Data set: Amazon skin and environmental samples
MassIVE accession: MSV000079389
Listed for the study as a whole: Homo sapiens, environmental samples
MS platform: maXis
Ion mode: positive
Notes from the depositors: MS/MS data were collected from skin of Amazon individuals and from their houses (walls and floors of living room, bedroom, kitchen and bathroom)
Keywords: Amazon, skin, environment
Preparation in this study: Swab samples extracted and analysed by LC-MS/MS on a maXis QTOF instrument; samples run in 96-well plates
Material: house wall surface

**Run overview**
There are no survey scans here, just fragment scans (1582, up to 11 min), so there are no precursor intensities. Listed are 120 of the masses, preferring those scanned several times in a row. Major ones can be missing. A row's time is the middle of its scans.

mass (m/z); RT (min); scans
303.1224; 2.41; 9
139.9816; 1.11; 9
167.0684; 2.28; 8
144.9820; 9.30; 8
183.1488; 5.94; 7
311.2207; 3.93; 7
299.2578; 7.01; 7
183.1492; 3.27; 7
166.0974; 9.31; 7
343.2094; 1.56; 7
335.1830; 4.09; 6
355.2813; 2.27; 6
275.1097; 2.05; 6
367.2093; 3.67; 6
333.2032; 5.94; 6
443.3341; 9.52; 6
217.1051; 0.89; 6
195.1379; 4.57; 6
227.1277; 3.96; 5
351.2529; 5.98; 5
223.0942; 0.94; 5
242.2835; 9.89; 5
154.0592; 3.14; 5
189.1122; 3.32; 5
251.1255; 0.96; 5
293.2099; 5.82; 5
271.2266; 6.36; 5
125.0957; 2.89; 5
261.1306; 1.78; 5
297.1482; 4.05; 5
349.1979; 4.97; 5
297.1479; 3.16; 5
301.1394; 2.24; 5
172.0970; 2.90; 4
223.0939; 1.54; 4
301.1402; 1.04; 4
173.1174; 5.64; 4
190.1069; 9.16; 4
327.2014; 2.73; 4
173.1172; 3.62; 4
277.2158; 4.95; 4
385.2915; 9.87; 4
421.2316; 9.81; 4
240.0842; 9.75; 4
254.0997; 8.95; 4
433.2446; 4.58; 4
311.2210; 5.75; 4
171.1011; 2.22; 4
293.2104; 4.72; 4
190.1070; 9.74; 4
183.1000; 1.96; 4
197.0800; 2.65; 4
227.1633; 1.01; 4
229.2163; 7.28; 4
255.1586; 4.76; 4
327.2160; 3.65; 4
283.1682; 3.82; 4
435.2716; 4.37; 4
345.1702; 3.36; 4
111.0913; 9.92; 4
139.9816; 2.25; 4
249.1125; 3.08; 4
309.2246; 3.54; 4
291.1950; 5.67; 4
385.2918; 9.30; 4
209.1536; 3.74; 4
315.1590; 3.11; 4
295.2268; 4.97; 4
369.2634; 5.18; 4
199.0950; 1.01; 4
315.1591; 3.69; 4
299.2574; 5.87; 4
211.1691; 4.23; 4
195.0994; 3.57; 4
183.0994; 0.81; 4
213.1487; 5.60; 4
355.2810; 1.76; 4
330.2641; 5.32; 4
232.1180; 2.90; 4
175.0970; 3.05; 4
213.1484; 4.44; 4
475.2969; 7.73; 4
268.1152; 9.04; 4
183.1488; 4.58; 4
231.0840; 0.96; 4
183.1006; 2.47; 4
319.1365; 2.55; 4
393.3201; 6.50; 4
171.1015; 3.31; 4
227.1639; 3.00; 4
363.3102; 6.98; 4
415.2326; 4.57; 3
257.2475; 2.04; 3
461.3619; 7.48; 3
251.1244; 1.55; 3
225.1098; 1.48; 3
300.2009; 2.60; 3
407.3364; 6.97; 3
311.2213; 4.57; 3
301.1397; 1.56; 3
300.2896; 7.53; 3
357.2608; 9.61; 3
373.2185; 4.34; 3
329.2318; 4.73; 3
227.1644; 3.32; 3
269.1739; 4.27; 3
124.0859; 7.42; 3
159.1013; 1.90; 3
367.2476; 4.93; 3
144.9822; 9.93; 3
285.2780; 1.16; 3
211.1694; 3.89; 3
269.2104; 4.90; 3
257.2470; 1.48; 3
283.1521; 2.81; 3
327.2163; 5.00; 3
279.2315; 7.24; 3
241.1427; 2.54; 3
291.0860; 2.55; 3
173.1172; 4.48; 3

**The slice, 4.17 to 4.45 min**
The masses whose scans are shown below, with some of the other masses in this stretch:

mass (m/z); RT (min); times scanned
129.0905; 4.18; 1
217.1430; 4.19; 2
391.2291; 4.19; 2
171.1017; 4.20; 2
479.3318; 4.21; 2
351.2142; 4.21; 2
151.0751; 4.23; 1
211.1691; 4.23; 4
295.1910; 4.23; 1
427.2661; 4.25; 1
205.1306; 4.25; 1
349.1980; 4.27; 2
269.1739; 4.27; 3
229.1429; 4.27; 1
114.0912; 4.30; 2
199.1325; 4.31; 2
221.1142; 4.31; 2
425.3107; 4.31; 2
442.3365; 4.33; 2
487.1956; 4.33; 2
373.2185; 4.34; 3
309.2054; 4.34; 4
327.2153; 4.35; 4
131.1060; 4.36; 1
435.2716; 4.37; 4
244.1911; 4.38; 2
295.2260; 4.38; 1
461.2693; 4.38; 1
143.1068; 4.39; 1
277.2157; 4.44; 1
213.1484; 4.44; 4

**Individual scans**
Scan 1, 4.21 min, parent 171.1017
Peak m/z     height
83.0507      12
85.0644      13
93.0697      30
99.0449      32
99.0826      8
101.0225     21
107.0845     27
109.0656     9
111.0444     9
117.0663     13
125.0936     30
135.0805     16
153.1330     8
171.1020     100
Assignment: Ion C9H15O3+, likely [M+H]+ of C9H14O3; structure open.

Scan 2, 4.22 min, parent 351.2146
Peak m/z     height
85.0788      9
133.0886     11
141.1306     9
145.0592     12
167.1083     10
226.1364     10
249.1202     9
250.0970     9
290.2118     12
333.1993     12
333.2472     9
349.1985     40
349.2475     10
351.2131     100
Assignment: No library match. No formula scored well.

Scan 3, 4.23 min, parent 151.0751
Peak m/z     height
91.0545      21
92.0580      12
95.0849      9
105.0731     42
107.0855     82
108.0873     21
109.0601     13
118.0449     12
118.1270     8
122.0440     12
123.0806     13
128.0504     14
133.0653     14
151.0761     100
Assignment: Ion C9H11O2+, likely [M+H]+ of C9H10O2; structure open. This scan alone may not settle the call.
Fragment ions: 91.0545 = C7H7+ (loss of C2H4O2) | 95.0849 = C7H11+ (loss of C2O2) | 107.0855 = C8H11+ (loss of CO2) | 123.0806 = C8H11O+ (loss of CO) | 133.0653 = C9H9O+ (loss of H2O) | 151.0761 = C9H11O2+ (precursor)
Structure candidates for C9H10O2 [M+H]+, most likely first: 3,4-Dimethylbenzoic acid, Cc1ccc(C(=O)O)cc1C 9% | 3,5-dimethylbenzoic acid, Cc1cc(C)cc(C(=O)O)c1 5% | not listed 86%

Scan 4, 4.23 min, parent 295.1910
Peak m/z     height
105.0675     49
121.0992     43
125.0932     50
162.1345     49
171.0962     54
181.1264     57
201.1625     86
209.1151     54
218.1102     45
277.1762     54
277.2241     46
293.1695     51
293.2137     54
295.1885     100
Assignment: The ion is C17H27O4+. Some main peaks are unassigned, so the spectrum may be mixed.

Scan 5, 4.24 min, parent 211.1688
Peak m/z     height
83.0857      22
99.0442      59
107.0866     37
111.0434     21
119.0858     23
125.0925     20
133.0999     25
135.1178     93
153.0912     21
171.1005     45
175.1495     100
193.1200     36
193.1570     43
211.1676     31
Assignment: The ion is C13H23O2+.

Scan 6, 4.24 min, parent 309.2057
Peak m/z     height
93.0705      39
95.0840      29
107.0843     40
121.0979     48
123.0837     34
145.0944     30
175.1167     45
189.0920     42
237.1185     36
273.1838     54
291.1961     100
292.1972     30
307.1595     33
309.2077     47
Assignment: The ion is C18H29O4+. Some main peaks are unassigned, so the spectrum may be mixed.

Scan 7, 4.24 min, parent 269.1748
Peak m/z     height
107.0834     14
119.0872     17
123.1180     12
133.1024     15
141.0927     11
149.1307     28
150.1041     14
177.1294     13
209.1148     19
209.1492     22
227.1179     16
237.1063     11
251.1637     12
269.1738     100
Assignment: Best ion formula, uncertain: C15H25O4+.

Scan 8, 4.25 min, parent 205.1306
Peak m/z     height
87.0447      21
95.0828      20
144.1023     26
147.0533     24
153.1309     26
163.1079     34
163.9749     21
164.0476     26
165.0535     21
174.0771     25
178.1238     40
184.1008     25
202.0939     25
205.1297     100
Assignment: Best ion formula, uncertain: C10H18N2NaO+. This ion alone may not settle the call. Some main peaks are unassigned, so the spectrum may be mixed.

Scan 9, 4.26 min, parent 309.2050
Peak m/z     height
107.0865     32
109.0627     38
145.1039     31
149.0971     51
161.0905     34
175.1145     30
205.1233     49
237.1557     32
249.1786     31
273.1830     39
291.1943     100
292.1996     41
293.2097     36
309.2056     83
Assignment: Best ion formula, uncertain: C18H29O4+.

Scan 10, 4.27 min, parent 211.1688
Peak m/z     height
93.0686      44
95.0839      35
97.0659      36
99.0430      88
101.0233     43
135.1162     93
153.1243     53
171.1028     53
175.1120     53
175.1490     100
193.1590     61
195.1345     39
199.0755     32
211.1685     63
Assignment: Best ion formula, uncertain: C13H23O2+. Some main peaks are unassigned, so the spectrum may be mixed.

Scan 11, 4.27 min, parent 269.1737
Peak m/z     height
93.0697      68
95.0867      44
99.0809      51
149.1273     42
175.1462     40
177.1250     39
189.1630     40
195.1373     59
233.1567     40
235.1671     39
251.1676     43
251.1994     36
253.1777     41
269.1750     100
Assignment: Best ion formula, uncertain: C15H25O4+. This scan alone may not settle the call. Some main peaks are unassigned, so the spectrum may be mixed.

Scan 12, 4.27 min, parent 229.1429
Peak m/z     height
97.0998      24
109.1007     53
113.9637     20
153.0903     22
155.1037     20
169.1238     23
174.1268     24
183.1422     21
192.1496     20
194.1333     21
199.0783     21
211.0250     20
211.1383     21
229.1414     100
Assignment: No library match. No formula scored well. Neutral losses: C5H8O4 to 97.0998. By mass alone: 109.1007 C8H13+.

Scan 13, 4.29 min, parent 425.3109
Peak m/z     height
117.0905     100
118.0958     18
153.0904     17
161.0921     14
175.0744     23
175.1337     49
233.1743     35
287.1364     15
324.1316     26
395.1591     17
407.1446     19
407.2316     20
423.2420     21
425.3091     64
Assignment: [M+H]+ of C21H44O8; best candidate, uncertain: PPG (7), CC(O)COC(C)COC(C)COC(C)COC(C)COC(C)COC(C)CO.

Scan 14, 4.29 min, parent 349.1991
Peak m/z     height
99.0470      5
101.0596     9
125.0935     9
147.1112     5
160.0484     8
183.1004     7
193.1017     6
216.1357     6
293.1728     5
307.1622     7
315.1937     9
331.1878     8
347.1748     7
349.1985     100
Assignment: Best ion formula, uncertain: C18H30NaO5+. This scan alone may not settle the call.

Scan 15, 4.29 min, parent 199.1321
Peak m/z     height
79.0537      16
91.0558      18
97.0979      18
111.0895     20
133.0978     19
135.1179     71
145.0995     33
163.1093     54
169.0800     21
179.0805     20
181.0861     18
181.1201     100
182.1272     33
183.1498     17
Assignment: Best ion formula, uncertain: C11H19O3+. Some main peaks are unassigned, so the spectrum may be mixed.

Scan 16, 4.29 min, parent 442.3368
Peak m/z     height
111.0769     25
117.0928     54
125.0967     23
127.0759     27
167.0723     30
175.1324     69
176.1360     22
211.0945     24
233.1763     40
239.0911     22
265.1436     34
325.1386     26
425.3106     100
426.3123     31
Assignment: Comes out with scan 13, and together they fit one molecule, C21H44O8, as [M+H]+ there and [M+NH4]+ here. [M+NH4]+ of C21H44O8; best candidate, uncertain: PPG (7), CC(O)COC(C)COC(C)COC(C)COC(C)COC(C)COC(C)CO.

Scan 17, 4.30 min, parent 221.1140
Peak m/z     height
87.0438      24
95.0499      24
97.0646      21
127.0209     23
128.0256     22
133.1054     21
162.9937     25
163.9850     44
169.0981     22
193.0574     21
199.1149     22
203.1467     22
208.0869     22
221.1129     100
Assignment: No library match. No formula scored well. By mass alone: 95.0499 C6H7O+, 87.0438 C4H7O2+.

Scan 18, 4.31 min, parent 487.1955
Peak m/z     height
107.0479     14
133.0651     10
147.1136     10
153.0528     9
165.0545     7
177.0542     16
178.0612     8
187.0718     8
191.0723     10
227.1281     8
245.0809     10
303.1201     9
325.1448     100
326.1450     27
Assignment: Best ion formula, uncertain: C26H31O9+. This scan alone may not settle the call.
Fragment ions: 133.0651 = C9H9O+ | 165.0545 = C9H9O3+ | 177.0542 = C10H9O3+ | 227.1281 = C12H19O4+ | 245.0809 = C14H13O4+ | 325.1448 = C20H21O4+

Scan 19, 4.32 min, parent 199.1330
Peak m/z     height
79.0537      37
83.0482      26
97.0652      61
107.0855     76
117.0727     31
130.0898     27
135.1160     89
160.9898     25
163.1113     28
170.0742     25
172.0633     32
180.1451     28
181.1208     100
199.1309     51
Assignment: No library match. No formula scored well. Neutral losses: 2 H2O to 163.1113, CH2O2 + H2O to 135.1160. By mass alone: 107.0855 C8H11+, 97.0652 C6H9O+, 79.0537 C6H7+.

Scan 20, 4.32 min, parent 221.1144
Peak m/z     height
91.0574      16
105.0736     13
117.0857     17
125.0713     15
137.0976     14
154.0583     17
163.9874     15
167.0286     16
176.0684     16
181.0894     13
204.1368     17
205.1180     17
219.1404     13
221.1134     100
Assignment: The ion is C11H18NaO3+. This ion alone may not settle the call.

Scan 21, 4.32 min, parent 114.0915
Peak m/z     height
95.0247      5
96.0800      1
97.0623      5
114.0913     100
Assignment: Ion C6H12NO+, likely [M+H]+ of C6H11NO; structure open.

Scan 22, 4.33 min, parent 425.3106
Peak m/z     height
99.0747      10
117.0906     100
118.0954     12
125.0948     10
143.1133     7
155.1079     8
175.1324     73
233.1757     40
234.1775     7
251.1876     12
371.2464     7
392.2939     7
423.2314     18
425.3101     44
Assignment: [M+H]+ of C21H44O8, probably PPG (7), CC(O)COC(C)COC(C)COC(C)COC(C)COC(C)COC(C)CO.
Fragment ions: 117.0906 = C6H13O2+ | 175.1324 = C9H19O3+ | 233.1757 = C12H25O4+ | 425.3101 = C21H45O8+ (precursor)
Structure candidates for C21H44O8 [M+H]+, most likely first: PPG (7), CC(O)COC(C)COC(C)COC(C)COC(C)COC(C)COC(C)CO 83% | not listed 17%

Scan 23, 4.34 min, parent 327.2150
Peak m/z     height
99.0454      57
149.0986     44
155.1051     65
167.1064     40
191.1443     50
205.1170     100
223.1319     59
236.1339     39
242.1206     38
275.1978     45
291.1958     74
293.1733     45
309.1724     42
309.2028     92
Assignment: Best ion formula, uncertain: C18H31O5+. This scan alone may not settle the call. Some main peaks are unassigned, so the spectrum may be mixed.

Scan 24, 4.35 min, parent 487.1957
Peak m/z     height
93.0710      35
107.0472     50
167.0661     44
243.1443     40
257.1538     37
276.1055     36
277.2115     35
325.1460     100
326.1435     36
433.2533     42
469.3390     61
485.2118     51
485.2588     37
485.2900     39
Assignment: Best ion formula, uncertain: C26H31O9+. This scan alone may not settle the call. Some main peaks are unassigned, so the spectrum may be mixed.

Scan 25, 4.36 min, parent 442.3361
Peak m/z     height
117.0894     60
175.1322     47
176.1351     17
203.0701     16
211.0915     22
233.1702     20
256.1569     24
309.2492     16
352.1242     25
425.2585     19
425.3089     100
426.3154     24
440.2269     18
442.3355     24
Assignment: Comes out with scan 22, and together they fit one molecule, C21H44O8, as [M+H]+ there and [M+NH4]+ here. From this scan alone: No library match. No formula scored well. Neutral losses: NH3 to 425.3089.

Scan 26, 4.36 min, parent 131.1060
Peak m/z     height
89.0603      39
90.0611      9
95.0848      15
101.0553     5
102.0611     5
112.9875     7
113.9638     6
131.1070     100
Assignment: Ion C7H15O2+, likely [M+H]+ of C7H14O2; structure open. This scan alone may not settle the call.
Fragment ions: 95.0848 = C7H11+ (loss of 2 H2O) | 131.1070 = C7H15O2+ (precursor)
Structure candidates for C7H14O2 [M+H]+, most likely first: Methyl hexanoate, CCCCCC(=O)OC 23% | pentyl acetate, CCCCCOC(C)=O 16% | Heptanoate, CCCCCCC(=O)O 7% | 4-Propoxy-2-butanone, CCCOCCC(C)=O 4% | not listed 50%

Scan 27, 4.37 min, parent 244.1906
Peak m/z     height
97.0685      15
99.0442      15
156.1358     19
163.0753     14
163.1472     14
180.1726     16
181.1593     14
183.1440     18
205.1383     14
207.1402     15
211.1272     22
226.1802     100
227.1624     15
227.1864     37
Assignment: The ion is C13H26NO3+.

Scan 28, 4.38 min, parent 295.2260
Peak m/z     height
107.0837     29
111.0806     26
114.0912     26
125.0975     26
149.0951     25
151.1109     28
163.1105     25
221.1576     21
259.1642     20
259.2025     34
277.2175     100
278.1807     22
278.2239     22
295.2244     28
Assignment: Best ion formula, uncertain: C18H31O3+. Some main peaks are unassigned, so the spectrum may be mixed.

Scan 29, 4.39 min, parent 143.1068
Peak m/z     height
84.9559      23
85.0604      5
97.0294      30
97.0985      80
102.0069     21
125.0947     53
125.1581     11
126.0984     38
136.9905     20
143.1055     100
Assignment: Ion C8H15O2+, likely [M+H]+ of C8H14O2; structure open.

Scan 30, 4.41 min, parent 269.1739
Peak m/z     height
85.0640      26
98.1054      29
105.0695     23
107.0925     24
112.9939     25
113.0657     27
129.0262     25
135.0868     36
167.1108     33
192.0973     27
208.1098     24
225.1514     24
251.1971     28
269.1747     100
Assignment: Best ion formula, uncertain: C15H25O4+. This scan alone may not settle the call. Some main peaks are unassigned, so the spectrum may be mixed.

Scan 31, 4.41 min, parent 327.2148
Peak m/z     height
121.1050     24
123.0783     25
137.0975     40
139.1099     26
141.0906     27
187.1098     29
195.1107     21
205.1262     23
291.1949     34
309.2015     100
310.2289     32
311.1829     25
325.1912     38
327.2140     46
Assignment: Best ion formula, uncertain: C18H31O5+. This scan alone may not settle the call. Some main peaks are unassigned, so the spectrum may be mixed.

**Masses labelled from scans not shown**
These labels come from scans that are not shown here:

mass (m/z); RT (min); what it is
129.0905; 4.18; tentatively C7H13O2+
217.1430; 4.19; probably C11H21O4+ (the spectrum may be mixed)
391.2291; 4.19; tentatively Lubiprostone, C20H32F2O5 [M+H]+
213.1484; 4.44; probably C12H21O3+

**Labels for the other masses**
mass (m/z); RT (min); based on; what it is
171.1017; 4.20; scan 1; probably C9H14O3 [M+H]+
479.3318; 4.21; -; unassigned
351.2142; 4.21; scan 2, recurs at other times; unassigned (perhaps background, or a peak's tail)
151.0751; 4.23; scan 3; probably C9H10O2 [M+H]+
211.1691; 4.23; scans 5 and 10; probably C13H23O2+
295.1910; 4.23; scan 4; probably C17H27O4+ (the spectrum may be mixed)
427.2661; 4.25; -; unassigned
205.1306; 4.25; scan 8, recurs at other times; tentatively C10H18N2NaO+ (the spectrum may be mixed) (perhaps background, or a peak's tail)
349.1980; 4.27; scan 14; tentatively C18H30NaO5+
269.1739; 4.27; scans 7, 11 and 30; tentatively C15H25O4+
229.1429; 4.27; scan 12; unassigned
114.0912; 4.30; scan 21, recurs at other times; probably C6H11NO [M+H]+ (perhaps background, or a peak's tail)
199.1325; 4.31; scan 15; tentatively C11H19O3+ (the spectrum may be mixed)
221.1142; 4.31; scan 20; probably C11H18NaO3+
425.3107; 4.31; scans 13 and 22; likely PPG (7), C21H44O8 [M+H]+, usually a lab contaminant
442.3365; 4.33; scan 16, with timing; probably [M+NH4]+ of the molecule that gives 425.3107 (likely PPG (7)), usually a lab contaminant
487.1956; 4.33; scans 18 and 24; tentatively C26H31O9+
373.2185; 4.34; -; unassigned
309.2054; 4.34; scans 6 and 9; probably C18H29O4+ (the spectrum may be mixed)
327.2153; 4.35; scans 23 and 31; tentatively C18H31O5+ (the spectrum may be mixed)
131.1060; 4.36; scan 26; probably C7H14O2 [M+H]+
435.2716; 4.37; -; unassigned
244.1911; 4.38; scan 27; probably C13H26NO3+
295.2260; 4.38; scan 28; tentatively C18H31O3+ (the spectrum may be mixed)
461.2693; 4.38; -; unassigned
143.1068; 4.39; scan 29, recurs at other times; probably C8H14O2 [M+H]+ (perhaps background, or a peak's tail)
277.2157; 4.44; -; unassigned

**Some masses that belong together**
- At 4.31 min, 2 masses probably come from one molecule, likely PPG (7) (C21H44O8), usually a lab contaminant: 425.3107 [M+H]+ and 442.3365 [M+NH4]+.